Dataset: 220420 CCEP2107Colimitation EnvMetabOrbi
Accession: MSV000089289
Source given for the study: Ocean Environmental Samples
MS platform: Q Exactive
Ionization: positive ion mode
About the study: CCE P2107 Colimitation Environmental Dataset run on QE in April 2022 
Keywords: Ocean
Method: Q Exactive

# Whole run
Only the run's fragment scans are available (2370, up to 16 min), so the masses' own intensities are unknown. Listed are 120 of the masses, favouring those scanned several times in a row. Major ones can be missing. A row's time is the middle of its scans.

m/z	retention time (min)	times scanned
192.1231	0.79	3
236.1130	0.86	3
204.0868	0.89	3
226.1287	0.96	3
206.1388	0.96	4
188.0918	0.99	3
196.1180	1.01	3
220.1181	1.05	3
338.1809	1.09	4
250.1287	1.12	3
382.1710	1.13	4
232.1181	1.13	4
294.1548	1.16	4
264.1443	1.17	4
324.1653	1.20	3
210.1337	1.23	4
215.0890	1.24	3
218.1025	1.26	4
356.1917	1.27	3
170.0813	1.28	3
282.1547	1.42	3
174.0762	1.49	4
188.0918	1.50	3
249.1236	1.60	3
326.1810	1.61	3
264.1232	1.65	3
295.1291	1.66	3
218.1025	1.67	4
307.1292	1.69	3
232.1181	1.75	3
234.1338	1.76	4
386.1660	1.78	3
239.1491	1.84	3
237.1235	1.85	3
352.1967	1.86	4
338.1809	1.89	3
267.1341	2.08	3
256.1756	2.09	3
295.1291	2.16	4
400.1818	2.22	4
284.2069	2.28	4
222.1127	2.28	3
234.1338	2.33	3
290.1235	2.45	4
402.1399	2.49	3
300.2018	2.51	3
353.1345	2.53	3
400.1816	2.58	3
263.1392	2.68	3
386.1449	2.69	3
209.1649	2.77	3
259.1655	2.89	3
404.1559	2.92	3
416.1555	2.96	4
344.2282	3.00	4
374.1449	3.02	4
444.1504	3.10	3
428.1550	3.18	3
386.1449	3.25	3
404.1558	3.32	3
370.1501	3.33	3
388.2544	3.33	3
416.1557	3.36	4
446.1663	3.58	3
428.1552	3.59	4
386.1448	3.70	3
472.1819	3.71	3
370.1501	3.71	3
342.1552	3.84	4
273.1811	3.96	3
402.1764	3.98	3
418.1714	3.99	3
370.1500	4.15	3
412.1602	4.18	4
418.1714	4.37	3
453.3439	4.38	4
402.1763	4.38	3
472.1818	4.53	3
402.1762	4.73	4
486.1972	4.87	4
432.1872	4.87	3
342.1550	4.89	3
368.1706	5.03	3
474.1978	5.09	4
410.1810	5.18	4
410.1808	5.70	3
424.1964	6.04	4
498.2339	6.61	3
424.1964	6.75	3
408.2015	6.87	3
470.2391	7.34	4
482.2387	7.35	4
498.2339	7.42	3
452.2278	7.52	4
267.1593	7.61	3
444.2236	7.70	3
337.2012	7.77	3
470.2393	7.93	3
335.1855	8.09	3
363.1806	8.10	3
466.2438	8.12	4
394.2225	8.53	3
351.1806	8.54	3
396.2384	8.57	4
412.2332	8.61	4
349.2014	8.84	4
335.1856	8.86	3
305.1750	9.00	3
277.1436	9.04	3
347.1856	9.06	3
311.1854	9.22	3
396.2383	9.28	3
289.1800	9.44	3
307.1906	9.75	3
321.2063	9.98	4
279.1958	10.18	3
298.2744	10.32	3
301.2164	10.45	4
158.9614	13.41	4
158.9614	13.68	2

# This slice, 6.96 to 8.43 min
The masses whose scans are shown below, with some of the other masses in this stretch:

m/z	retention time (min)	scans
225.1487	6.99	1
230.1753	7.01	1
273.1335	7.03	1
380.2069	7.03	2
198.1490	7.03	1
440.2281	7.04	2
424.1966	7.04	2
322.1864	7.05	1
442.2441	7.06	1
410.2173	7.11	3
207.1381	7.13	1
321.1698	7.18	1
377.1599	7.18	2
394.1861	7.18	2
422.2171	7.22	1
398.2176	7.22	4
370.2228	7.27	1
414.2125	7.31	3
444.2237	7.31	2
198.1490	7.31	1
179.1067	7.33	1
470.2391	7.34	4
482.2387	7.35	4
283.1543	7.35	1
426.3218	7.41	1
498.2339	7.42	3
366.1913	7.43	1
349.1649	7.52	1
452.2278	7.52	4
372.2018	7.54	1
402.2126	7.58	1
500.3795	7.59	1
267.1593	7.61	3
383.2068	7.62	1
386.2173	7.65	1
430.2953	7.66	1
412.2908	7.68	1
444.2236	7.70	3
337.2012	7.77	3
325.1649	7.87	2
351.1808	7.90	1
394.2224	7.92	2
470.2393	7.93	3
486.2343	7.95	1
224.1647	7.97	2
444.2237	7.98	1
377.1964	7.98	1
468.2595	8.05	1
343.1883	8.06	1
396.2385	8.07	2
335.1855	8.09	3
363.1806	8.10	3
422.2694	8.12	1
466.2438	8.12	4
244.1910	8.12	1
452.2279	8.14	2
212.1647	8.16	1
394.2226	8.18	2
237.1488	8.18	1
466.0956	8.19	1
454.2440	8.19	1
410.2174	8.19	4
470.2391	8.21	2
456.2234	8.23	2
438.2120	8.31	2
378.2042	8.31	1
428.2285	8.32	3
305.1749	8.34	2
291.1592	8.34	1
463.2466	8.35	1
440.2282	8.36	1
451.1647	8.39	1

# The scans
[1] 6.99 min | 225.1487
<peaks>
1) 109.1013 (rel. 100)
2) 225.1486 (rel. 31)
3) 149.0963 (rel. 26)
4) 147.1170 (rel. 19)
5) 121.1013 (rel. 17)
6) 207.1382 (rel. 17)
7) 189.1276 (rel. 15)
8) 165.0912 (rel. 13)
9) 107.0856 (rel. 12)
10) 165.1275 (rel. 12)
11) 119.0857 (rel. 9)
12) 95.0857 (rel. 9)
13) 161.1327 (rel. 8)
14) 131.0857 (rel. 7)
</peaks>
Level 3: related to the [M+H]+ ion of 7-methylidene-10-oxo-4-propan-2-ylundec-5-enoic acid, C=C(C=CC(CCC(=O)O)C(C)C)CCC(C)=O, with -C2H4 (-28.0313 Da). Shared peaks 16, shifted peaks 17. Formula C13H20O3, [M+H]+. Treat the relationship as a lead only.
Peak assignments:
  95.0857 C7H11+
  107.0856 C8H11+
  109.1013 C8H13+
  119.0857 C9H11+
  121.1013 C9H13+
  131.0857 C10H11+
  147.1170 C11H15+
  149.0963 C10H13O+
  161.1327 C12H17+
  165.0912 C10H13O2+
  165.1275 C11H17O+
  189.1276 C13H17O+
  207.1382 C13H19O2+
  225.1486 precursor

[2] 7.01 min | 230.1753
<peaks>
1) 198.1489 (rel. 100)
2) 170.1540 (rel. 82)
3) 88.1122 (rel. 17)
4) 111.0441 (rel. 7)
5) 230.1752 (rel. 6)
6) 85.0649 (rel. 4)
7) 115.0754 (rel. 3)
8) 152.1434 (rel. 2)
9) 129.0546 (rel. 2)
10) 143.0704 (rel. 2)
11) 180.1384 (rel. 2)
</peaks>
Likely formula C12H23NO3 ([M+H]+, ion C12H24NO3+). Estimated probability 1.00. Likely class: Fatty Acyls.
Peak assignments:
  85.0649 C5H9O+
  88.1122 C5H14N+
  111.0441 C6H7O2+
  170.1540 C10H20NO+
  198.1489 C11H20NO2+
  230.1752 precursor

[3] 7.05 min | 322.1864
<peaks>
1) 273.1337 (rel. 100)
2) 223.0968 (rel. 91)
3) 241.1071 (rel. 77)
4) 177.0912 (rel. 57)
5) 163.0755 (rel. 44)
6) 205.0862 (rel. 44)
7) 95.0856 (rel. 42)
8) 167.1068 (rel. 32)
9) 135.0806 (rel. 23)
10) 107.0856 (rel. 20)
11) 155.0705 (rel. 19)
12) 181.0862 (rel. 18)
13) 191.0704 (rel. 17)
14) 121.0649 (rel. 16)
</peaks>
Likely formula C14H24O7 ([M+NH4]+, ion C14H28NO7+). Estimated probability 0.99.
Peak assignments:
  95.0856 C7H11+
  107.0856 C8H11+
  121.0649 C8H9O+
  135.0806 C9H11O+
  155.0705 C8H11O3+
  163.0755 C10H11O2+
  167.1068 C10H15O2+
  177.0912 C11H13O2+
  191.0704 C11H11O3+
  205.0862 C12H13O3+
  223.0968 C12H15O4+
  241.1071 C12H17O5+
  273.1337 C13H21O6+

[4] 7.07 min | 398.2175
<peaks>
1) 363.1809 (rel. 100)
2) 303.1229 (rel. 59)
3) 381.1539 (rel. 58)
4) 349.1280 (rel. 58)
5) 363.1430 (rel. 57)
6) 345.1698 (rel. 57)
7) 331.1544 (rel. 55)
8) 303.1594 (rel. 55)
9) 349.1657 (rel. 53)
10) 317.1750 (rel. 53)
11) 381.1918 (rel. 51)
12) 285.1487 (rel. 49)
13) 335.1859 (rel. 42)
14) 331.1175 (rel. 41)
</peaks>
Likely formula C20H28O7 ([M+NH4]+, ion C20H32NO7+). Estimated probability 0.96.
Peak assignments:
  285.1487 C18H21O3+
  303.1229 C17H19O5+
  303.1594 C18H23O4+
  317.1750 C19H25O4+
  331.1544 C19H23O5+
  335.1859 C19H27O5+
  345.1698 C20H25O5+
  349.1657 C19H25O6+
  363.1809 C20H27O6+
  381.1918 C20H29O7+

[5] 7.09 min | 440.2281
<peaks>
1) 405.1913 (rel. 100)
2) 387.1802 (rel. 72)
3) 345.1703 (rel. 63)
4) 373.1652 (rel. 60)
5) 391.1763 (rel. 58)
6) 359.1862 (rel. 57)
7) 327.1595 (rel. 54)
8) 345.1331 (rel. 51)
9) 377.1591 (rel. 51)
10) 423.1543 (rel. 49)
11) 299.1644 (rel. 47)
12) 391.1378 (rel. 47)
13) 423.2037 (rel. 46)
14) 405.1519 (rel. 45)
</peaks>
Likely formula C22H30O8 ([M+NH4]+, ion C22H34NO8+). Estimated probability 0.96.
Peak assignments:
  299.1644 C19H23O3+
  327.1595 C20H23O4+
  345.1331 C19H21O6+
  345.1703 C20H25O5+
  359.1862 C21H27O5+
  373.1652 C21H25O6+
  377.1591 C20H25O7+
  387.1802 C22H27O6+
  391.1763 C21H27O7+
  405.1913 C22H29O7+

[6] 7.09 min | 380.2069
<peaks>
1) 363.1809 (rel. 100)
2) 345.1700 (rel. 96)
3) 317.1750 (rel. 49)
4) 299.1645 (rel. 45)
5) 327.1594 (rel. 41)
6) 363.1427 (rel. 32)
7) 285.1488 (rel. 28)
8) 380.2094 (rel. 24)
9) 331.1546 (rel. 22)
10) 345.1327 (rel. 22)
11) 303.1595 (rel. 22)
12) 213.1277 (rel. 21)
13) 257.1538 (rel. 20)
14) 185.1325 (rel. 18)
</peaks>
Likely formula C20H26O6 ([M+NH4]+, ion C20H30NO6+). Estimated probability 0.95.
Peak assignments:
  185.1325 C14H17+
  213.1277 C15H17O+
  257.1538 C17H21O2+
  285.1488 C18H21O3+
  299.1645 C19H23O3+
  303.1595 C18H23O4+
  317.1750 C19H25O4+
  327.1594 C20H23O4+
  331.1546 C19H23O5+
  345.1700 C20H25O5+
  363.1809 C20H27O6+
  380.2094 precursor

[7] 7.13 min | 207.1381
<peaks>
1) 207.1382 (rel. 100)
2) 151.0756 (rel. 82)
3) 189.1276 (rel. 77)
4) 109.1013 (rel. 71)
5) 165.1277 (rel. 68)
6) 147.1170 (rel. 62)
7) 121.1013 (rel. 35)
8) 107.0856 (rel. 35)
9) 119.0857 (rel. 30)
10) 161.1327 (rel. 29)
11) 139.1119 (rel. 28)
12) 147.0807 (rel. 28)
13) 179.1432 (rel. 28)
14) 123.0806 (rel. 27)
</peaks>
Composition C13H19O2+; not identified further. Estimated probability 1.00.
Peak assignments:
  107.0856 C8H11+
  109.1013 C8H13+
  119.0857 C9H11+
  121.1013 C9H13+
  123.0806 C8H11O+
  139.1119 C9H15O+
  147.0807 C10H11O+
  147.1170 C11H15+
  151.0756 C9H11O2+
  161.1327 C12H17+
  165.1277 C11H17O+
  179.1432 C12H19O+
  189.1276 C13H17O+
  207.1382 precursor

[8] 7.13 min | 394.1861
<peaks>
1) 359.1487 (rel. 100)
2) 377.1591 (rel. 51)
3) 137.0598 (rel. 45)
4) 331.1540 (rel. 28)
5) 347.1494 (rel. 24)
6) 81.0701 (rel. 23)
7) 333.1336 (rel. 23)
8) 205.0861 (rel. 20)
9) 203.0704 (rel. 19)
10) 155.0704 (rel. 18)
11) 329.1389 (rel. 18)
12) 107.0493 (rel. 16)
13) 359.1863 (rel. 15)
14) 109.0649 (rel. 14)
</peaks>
Likely formula C20H24O7 ([M+NH4]+, ion C20H28NO7+). Estimated probability 0.98.
Peak assignments:
  81.0701 C6H9+
  107.0493 C7H7O+
  109.0649 C7H9O+
  137.0598 C8H9O2+
  155.0704 C8H11O3+
  203.0704 C12H11O3+
  205.0861 C12H13O3+
  329.1389 C19H21O5+
  331.1540 C19H23O5+
  333.1336 C18H21O6+
  347.1494 C19H23O6+
  359.1487 C20H23O6+
  377.1591 C20H25O7+

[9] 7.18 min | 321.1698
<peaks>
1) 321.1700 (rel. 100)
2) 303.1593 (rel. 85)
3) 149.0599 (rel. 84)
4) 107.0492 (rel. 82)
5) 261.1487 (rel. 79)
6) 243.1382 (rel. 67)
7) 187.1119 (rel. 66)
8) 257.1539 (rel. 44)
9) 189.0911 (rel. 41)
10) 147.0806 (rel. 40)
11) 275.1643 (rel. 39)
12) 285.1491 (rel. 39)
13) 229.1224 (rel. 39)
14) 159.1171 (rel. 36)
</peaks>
Composition C18H25O5+; not identified further. Estimated probability 1.00.
Peak assignments:
  107.0492 C7H7O+
  147.0806 C10H11O+
  149.0599 C9H9O2+
  159.1171 C12H15+
  187.1119 C13H15O+
  189.0911 C12H13O2+
  229.1224 C15H17O2+
  243.1382 C16H19O2+
  257.1539 C17H21O2+
  261.1487 C16H21O3+
  275.1643 C17H23O3+
  285.1491 C18H21O3+
  303.1593 C18H23O4+
  321.1700 precursor

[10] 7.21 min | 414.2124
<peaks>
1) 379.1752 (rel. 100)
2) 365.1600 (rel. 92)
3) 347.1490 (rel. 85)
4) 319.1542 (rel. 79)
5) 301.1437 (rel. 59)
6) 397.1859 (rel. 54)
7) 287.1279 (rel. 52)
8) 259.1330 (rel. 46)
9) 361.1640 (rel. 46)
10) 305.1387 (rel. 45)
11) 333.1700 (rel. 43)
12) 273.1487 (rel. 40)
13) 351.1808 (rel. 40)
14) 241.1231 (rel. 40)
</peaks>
Likely formula C20H28O8 ([M+NH4]+, ion C20H32NO8+). Estimated probability 0.98.
Peak assignments:
  273.1487 C17H21O3+
  287.1279 C17H19O4+
  301.1437 C18H21O4+
  305.1387 C17H21O5+
  319.1542 C18H23O5+
  333.1700 C19H25O5+
  347.1490 C19H23O6+
  351.1808 C19H27O6+
  361.1640 C20H25O6+
  365.1600 C19H25O7+
  379.1752 C20H27O7+
  397.1859 C20H29O8+

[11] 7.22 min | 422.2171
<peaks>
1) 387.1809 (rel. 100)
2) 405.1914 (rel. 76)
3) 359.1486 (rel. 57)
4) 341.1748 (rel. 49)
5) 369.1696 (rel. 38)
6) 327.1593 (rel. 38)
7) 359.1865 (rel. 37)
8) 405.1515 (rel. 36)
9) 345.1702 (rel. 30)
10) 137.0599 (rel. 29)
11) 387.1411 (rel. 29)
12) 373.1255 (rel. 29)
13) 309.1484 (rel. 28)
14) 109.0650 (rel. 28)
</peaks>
Likely formula C22H28O7 ([M+NH4]+, ion C22H32NO7+). Estimated probability 0.93.
Peak assignments:
  109.0650 C7H9O+
  137.0599 C8H9O2+
  309.1484 C20H21O3+
  327.1593 C20H23O4+
  341.1748 C21H25O4+
  345.1702 C20H25O5+
  359.1486 C20H23O6+
  359.1865 C21H27O5+
  369.1696 C22H25O5+
  387.1809 C22H27O6+
  405.1914 C22H29O7+

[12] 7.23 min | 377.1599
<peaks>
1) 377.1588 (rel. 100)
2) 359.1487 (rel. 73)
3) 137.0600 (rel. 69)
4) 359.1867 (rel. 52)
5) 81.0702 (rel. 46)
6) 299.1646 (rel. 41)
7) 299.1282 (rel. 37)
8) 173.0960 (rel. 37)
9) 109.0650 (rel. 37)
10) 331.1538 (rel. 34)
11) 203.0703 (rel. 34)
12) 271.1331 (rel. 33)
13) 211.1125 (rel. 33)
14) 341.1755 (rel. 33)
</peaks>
Appears at about the same time as scan 8, and the two masses fit one molecule, C20H24O7, as [M+NH4]+ there and [M+H]+ here. So this ion is probably C20H25O7+.
Peak assignments:
  81.0702 C6H9+
  109.0650 C7H9O+
  137.0600 C8H9O2+
  173.0960 C12H13O+
  203.0703 C12H11O3+
  211.1125 C15H15O+
  271.1331 C17H19O3+
  299.1282 C18H19O4+
  299.1646 C19H23O3+
  331.1538 C19H23O5+
  359.1487 C20H23O6+
  377.1588 precursor

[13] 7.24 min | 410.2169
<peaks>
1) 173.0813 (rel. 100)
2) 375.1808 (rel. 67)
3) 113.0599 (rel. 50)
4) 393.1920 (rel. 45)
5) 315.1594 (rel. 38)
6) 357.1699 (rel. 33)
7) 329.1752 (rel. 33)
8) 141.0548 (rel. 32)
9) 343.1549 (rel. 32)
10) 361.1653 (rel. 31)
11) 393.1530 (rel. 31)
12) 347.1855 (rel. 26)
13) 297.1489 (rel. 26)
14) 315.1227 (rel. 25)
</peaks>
Likely formula C21H28O7 ([M+NH4]+, ion C21H32NO7+). Estimated probability 0.99.
Peak assignments:
  113.0599 C6H9O2+
  141.0548 C7H9O3+
  173.0813 C8H13O4+
  297.1489 C19H21O3+
  315.1227 C18H19O5+
  315.1594 C19H23O4+
  329.1752 C20H25O4+
  343.1549 C20H23O5+
  347.1855 C20H27O5+
  357.1699 C21H25O5+
  361.1653 C20H25O6+
  375.1808 C21H27O6+
  393.1920 C21H29O7+

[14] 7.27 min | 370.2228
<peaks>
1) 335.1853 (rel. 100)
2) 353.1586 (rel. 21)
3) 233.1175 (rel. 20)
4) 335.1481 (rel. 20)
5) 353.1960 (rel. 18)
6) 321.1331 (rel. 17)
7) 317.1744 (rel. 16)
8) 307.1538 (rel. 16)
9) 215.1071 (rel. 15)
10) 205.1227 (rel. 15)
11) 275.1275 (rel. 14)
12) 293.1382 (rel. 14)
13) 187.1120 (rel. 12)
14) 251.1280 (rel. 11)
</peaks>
Likely formula C19H28O6 ([M+NH4]+, ion C19H32NO6+). Estimated probability 0.98.
Peak assignments:
  187.1120 C13H15O+
  205.1227 C13H17O2+
  251.1280 C14H19O4+
  275.1275 C16H19O4+
  293.1382 C16H21O5+
  307.1538 C17H23O5+
  317.1744 C19H25O4+
  335.1853 C19H27O5+
  353.1960 C19H29O6+

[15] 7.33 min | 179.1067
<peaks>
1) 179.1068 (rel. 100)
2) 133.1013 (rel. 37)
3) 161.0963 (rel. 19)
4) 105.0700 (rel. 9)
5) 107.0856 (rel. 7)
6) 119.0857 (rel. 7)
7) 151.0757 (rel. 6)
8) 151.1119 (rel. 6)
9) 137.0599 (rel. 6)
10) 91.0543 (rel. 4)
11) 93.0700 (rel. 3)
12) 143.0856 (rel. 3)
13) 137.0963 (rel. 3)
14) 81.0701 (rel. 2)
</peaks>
Composition C11H15O2+; not identified further. Estimated probability 1.00.
Peak assignments:
  81.0701 C6H9+
  91.0543 C7H7+
  93.0700 C7H9+
  105.0700 C8H9+
  107.0856 C8H11+
  119.0857 C9H11+
  133.1013 C10H13+
  137.0599 C8H9O2+
  137.0963 C9H13O+
  143.0856 C11H11+
  151.0757 C9H11O2+
  151.1119 C10H15O+
  161.0963 C11H13O+
  179.1068 precursor

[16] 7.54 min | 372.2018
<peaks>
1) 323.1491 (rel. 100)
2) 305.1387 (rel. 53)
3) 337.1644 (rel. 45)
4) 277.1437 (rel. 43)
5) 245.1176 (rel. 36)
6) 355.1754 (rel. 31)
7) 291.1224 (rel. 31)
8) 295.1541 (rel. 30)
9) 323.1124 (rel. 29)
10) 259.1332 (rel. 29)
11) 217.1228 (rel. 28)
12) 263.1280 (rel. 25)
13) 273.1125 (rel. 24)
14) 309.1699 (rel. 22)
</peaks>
Likely formula C18H26O7 ([M+NH4]+, ion C18H30NO7+). Estimated probability 0.98.
Peak assignments:
  245.1176 C15H17O3+
  259.1332 C16H19O3+
  263.1280 C15H19O4+
  273.1125 C16H17O4+
  277.1437 C16H21O4+
  291.1224 C16H19O5+
  295.1541 C16H23O5+
  305.1387 C17H21O5+
  309.1699 C17H25O5+
  323.1491 C17H23O6+
  337.1644 C18H25O6+
  355.1754 C18H27O7+

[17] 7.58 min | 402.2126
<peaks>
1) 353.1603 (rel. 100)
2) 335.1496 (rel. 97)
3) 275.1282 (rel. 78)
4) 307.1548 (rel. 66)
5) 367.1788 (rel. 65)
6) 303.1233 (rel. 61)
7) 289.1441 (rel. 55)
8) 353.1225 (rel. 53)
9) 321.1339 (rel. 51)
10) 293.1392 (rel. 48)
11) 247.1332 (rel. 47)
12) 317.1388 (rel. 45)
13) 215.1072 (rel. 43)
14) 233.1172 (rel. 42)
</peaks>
Likely formula C19H28O8 ([M+NH4]+, ion C19H32NO8+). Estimated probability 0.97.
Peak assignments:
  215.1072 C14H15O2+
  275.1282 C16H19O4+
  289.1441 C17H21O4+
  293.1392 C16H21O5+
  303.1233 C17H19O5+
  307.1548 C17H23O5+
  317.1388 C18H21O5+
  321.1339 C17H21O6+
  335.1496 C18H23O6+
  353.1603 C18H25O7+

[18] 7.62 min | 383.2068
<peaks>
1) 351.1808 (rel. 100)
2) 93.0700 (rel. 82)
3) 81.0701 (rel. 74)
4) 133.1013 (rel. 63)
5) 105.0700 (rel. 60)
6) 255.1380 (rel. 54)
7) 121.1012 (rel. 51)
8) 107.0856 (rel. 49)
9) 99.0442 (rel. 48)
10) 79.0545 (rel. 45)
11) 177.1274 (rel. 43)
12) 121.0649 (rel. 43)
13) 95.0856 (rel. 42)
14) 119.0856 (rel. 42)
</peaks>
Composition C20H31O7+; not identified further. Estimated probability 0.96.
Peak assignments:
  79.0545 C6H7+
  81.0701 C6H9+
  93.0700 C7H9+
  95.0856 C7H11+
  99.0442 C5H7O2+
  105.0700 C8H9+
  107.0856 C8H11+
  119.0856 C9H11+
  121.0649 C8H9O+
  121.1012 C9H13+
  133.1013 C10H13+
  177.1274 C12H17O+
  255.1380 C17H19O2+
  351.1808 C19H27O6+

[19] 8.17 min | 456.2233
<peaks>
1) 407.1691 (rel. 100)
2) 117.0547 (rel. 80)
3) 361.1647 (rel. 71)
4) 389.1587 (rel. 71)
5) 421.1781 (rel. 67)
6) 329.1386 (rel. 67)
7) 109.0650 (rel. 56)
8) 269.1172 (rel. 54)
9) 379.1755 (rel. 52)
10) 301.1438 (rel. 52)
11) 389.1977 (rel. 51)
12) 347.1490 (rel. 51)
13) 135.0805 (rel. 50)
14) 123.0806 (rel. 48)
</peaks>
Likely formula C22H30O9 ([M+NH4]+, ion C22H34NO9+). Estimated probability 0.93.
Peak assignments:
  109.0650 C7H9O+
  117.0547 C5H9O3+
  123.0806 C8H11O+
  135.0805 C9H11O+
  329.1386 C19H21O5+
  347.1490 C19H23O6+
  361.1647 C20H25O6+
  379.1755 C20H27O7+

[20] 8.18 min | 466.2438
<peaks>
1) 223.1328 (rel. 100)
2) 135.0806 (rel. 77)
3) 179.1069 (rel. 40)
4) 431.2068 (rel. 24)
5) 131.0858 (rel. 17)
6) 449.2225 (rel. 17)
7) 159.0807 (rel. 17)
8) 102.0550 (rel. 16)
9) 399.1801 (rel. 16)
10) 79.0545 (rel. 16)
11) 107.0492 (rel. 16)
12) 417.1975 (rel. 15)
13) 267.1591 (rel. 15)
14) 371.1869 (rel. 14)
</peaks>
Likely formula C24H32O8 ([M+NH4]+, ion C24H36NO8+). Estimated probability 0.86.
Peak assignments:
  79.0545 C6H7+
  107.0492 C7H7O+
  131.0858 C10H11+
  135.0806 C9H11O+
  159.0807 C11H11O+
  179.1069 C11H15O2+
  223.1328 C13H19O3+
  267.1591 C15H23O4+
  371.1869 C22H27O5+
  399.1801 C23H27O6+
  431.2068 C24H31O7+

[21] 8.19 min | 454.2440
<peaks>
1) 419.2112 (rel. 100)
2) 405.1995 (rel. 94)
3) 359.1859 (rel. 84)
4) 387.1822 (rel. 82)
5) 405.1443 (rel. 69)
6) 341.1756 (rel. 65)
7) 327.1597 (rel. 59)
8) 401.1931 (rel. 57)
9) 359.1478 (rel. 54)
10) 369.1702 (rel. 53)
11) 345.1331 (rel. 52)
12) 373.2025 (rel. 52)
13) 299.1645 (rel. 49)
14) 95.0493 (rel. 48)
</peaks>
Likely formula C23H32O8 ([M+NH4]+, ion C23H36NO8+). Estimated probability 0.96.
Peak assignments:
  95.0493 C6H7O+
  327.1597 C20H23O4+
  341.1756 C21H25O4+
  359.1859 C21H27O5+
  369.1702 C22H25O5+
  373.2025 C22H29O5+

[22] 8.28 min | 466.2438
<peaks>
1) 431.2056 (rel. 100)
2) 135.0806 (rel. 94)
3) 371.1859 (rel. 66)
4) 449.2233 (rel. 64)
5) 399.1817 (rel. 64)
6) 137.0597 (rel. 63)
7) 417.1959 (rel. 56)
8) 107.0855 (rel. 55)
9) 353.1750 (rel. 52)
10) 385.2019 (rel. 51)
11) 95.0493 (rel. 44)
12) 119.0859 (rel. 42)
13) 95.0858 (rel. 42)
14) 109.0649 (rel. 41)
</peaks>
Likely formula C24H32O8 ([M+NH4]+, ion C24H36NO8+). Estimated probability 0.99.
Peak assignments:
  95.0493 C6H7O+
  95.0858 C7H11+
  107.0855 C8H11+
  109.0649 C7H9O+
  119.0859 C9H11+
  135.0806 C9H11O+
  137.0597 C8H9O2+
  353.1750 C22H25O4+
  371.1859 C22H27O5+
  385.2019 C23H29O5+
  399.1817 C23H27O6+
Candidates for C24H32O8 [M+NH4]+, with the chance of each:
  6-Hydroxychrolactomycin, C=C1C(=O)C2(OC)C(=O)OC34CC(C)C(C(=O)O)=CC3CCCC(C)C(O)C(C)C1OC24: 0.15
  COC(=O)C1CCC2(C)OC(=O)C(OC)=C(C(C)C)C2CC=C(C)C2OC(=O)CC2C1=O (in silico): 0.04
  not listed: 0.81

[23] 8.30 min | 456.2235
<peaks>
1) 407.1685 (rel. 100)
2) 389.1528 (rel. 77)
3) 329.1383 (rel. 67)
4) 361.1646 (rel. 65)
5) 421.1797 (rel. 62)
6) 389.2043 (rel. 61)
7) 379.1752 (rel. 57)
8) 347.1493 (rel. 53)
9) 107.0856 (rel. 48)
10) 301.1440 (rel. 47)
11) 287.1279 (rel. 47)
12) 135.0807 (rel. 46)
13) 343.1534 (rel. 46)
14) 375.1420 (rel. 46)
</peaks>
Composition C22H34NO9+; not identified further. Estimated probability 1.00.
Peak assignments:
  107.0856 C8H11+
  135.0807 C9H11O+
  329.1383 C19H21O5+
  343.1534 C20H23O5+
  347.1493 C19H23O6+
  361.1646 C20H25O6+
  379.1752 C20H27O7+
  389.2043 C18H31NO8+•

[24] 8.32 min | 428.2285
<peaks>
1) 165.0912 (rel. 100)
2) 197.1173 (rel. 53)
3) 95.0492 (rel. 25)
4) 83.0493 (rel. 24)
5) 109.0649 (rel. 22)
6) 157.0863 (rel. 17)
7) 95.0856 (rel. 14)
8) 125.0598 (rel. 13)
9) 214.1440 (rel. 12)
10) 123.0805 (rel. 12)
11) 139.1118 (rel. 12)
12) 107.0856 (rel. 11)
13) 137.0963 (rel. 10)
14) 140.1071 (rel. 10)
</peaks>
Likely formula C21H30O8 ([M+NH4]+, ion C21H34NO8+). A better scan would help confirm this. Estimated probability 0.92.
Peak assignments:
  83.0493 C5H7O+
  95.0492 C6H7O+
  95.0856 C7H11+
  107.0856 C8H11+
  109.0649 C7H9O+
  123.0805 C8H11O+
  125.0598 C7H9O2+
  137.0963 C9H13O+
  139.1118 C9H15O+
  157.0863 C8H13O3+
  165.0912 C10H13O2+
  197.1173 C11H17O3+
  214.1440 C11H20NO3+

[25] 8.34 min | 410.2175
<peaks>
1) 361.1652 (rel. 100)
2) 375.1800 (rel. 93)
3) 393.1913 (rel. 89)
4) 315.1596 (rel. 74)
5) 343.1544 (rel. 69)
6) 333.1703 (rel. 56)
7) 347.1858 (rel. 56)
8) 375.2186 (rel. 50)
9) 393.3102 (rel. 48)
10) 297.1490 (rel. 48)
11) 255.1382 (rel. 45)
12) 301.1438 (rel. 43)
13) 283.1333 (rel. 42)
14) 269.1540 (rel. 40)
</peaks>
Likely formula C21H28O7 ([M+NH4]+, ion C21H32NO7+). Estimated probability 0.89.
Peak assignments:
  269.1540 C18H21O2+
  283.1333 C18H19O3+
  297.1490 C19H21O3+
  301.1438 C18H21O4+
  315.1596 C19H23O4+
  333.1703 C19H25O5+
  343.1544 C20H23O5+
  347.1858 C20H27O5+
  361.1652 C20H25O6+
  375.1800 C21H27O6+
  393.1913 C21H29O7+

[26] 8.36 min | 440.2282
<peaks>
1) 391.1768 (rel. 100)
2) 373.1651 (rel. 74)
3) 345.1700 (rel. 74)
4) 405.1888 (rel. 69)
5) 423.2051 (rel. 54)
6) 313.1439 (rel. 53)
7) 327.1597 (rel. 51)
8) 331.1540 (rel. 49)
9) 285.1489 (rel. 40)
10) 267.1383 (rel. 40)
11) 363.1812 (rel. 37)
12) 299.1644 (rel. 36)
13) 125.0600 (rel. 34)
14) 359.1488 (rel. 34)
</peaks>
Likely formula C22H30O8 ([M+NH4]+, ion C22H34NO8+). A better scan would help confirm this. Estimated probability 0.93.
Peak assignments:
  125.0600 C7H9O2+
  299.1644 C19H23O3+
  313.1439 C19H21O4+
  327.1597 C20H23O4+
  331.1540 C19H23O5+
  345.1700 C20H25O5+
  359.1488 C20H23O6+
  363.1812 C20H27O6+
  373.1651 C21H25O6+
  391.1768 C21H27O7+

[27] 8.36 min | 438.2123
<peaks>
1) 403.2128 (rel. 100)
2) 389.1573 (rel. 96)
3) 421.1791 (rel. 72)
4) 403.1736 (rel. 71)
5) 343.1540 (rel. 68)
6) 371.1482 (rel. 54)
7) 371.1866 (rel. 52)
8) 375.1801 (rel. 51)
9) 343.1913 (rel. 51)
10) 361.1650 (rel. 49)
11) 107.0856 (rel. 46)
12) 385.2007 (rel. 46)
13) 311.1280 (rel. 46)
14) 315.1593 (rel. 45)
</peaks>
Likely formula C22H28O8 ([M+NH4]+, ion C22H32NO8+). Estimated probability 0.94.
Peak assignments:
  107.0856 C8H11+
  311.1280 C19H19O4+
  315.1593 C19H23O4+
  343.1540 C20H23O5+
  343.1913 C21H27O4+
  361.1650 C20H25O6+
  375.1801 C21H27O6+

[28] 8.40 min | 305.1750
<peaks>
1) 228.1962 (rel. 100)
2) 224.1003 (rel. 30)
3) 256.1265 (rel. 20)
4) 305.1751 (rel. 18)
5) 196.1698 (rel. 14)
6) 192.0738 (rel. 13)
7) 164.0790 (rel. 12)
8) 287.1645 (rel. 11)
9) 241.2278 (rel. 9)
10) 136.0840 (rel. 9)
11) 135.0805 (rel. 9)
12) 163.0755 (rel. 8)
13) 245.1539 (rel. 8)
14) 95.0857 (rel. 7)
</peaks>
Composition C18H25O4+; not identified further. A better scan would help confirm this. Some main peaks are unassigned, so the spectrum may be mixed.

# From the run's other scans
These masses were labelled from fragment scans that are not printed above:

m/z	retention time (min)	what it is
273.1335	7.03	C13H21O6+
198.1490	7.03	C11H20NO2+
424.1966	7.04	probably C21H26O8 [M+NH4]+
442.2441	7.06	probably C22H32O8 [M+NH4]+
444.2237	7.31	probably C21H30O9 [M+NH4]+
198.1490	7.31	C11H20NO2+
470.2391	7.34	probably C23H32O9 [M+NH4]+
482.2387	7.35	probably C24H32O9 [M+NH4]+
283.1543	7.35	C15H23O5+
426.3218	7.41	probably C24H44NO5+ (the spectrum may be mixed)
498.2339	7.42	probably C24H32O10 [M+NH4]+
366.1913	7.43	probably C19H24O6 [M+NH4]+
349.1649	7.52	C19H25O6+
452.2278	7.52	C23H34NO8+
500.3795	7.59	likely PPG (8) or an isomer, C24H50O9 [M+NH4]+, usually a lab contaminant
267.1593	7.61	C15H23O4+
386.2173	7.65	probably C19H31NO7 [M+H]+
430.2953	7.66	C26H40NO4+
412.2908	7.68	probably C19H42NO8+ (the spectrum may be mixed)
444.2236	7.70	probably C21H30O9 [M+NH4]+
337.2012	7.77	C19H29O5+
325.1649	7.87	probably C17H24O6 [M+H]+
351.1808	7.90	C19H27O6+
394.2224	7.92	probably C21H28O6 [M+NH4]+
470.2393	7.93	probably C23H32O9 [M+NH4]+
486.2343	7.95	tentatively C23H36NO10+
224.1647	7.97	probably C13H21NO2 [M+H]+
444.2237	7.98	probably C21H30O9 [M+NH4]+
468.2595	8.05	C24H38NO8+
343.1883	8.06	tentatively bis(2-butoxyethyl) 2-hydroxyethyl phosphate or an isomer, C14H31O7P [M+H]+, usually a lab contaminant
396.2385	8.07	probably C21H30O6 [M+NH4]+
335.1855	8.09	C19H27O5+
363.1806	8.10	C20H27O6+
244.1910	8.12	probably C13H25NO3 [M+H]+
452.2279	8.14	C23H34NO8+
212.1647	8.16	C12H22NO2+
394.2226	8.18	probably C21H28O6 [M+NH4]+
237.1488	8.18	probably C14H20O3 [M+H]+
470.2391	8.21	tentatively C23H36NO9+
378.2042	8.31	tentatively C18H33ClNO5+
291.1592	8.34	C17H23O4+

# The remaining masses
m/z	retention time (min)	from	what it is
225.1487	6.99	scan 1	probably C13H20O3 [M+H]+
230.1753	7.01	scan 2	probably C12H23NO3 [M+H]+
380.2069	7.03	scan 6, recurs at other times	probably C20H26O6 [M+NH4]+ (perhaps background, or a peak's tail)
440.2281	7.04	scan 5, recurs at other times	probably C22H30O8 [M+NH4]+ (perhaps background, or a peak's tail)
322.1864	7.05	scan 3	probably C14H24O7 [M+NH4]+
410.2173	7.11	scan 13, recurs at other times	probably C21H28O7 [M+NH4]+ (perhaps background, or a peak's tail)
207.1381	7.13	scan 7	C13H19O2+
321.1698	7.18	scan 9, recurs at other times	C18H25O5+ (perhaps background, or a peak's tail)
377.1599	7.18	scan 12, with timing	probably [M+H]+ of the molecule that gives 394.1861 (C20H24O7)
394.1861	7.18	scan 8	probably C20H24O7 [M+NH4]+
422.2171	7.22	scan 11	probably C22H28O7 [M+NH4]+
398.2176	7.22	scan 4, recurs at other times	probably C20H28O7 [M+NH4]+ (perhaps background, or a peak's tail)
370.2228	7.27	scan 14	probably C19H28O6 [M+NH4]+
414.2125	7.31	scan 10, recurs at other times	probably C20H28O8 [M+NH4]+ (perhaps background, or a peak's tail)
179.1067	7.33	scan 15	C11H15O2+
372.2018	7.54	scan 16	probably C18H26O7 [M+NH4]+
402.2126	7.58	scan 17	probably C19H28O8 [M+NH4]+
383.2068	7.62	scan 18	C20H31O7+
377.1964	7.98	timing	probably [M+H]+ of the molecule that gives 394.2224 (C21H28O6)
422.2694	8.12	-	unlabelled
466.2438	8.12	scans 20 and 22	probably C24H32O8 [M+NH4]+
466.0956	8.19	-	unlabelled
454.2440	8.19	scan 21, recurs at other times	probably C23H32O8 [M+NH4]+ (perhaps background, or a peak's tail)
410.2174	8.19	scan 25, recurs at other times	probably C21H28O7 [M+NH4]+ (perhaps background, or a peak's tail)
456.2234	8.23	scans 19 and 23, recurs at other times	probably C22H30O9 [M+NH4]+ (perhaps background, or a peak's tail)
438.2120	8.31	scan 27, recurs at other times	probably C22H28O8 [M+NH4]+ (perhaps background, or a peak's tail)
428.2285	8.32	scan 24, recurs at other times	probably C21H30O8 [M+NH4]+ (perhaps background, or a peak's tail)
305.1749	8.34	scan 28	probably C18H25O4+ (the spectrum may be mixed)
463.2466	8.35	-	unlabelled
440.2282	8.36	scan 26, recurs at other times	probably C22H30O8 [M+NH4]+ (perhaps background, or a peak's tail)
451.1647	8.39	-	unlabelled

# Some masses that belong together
- At 7.18 min, 2 masses probably come from one molecule, C20H24O7: 394.1861 [M+NH4]+ and 377.1599 [M+H]+.
- At 7.92 min, 2 masses probably come from one molecule, C21H28O6: 394.2224 [M+NH4]+ and 377.1964 [M+H]+.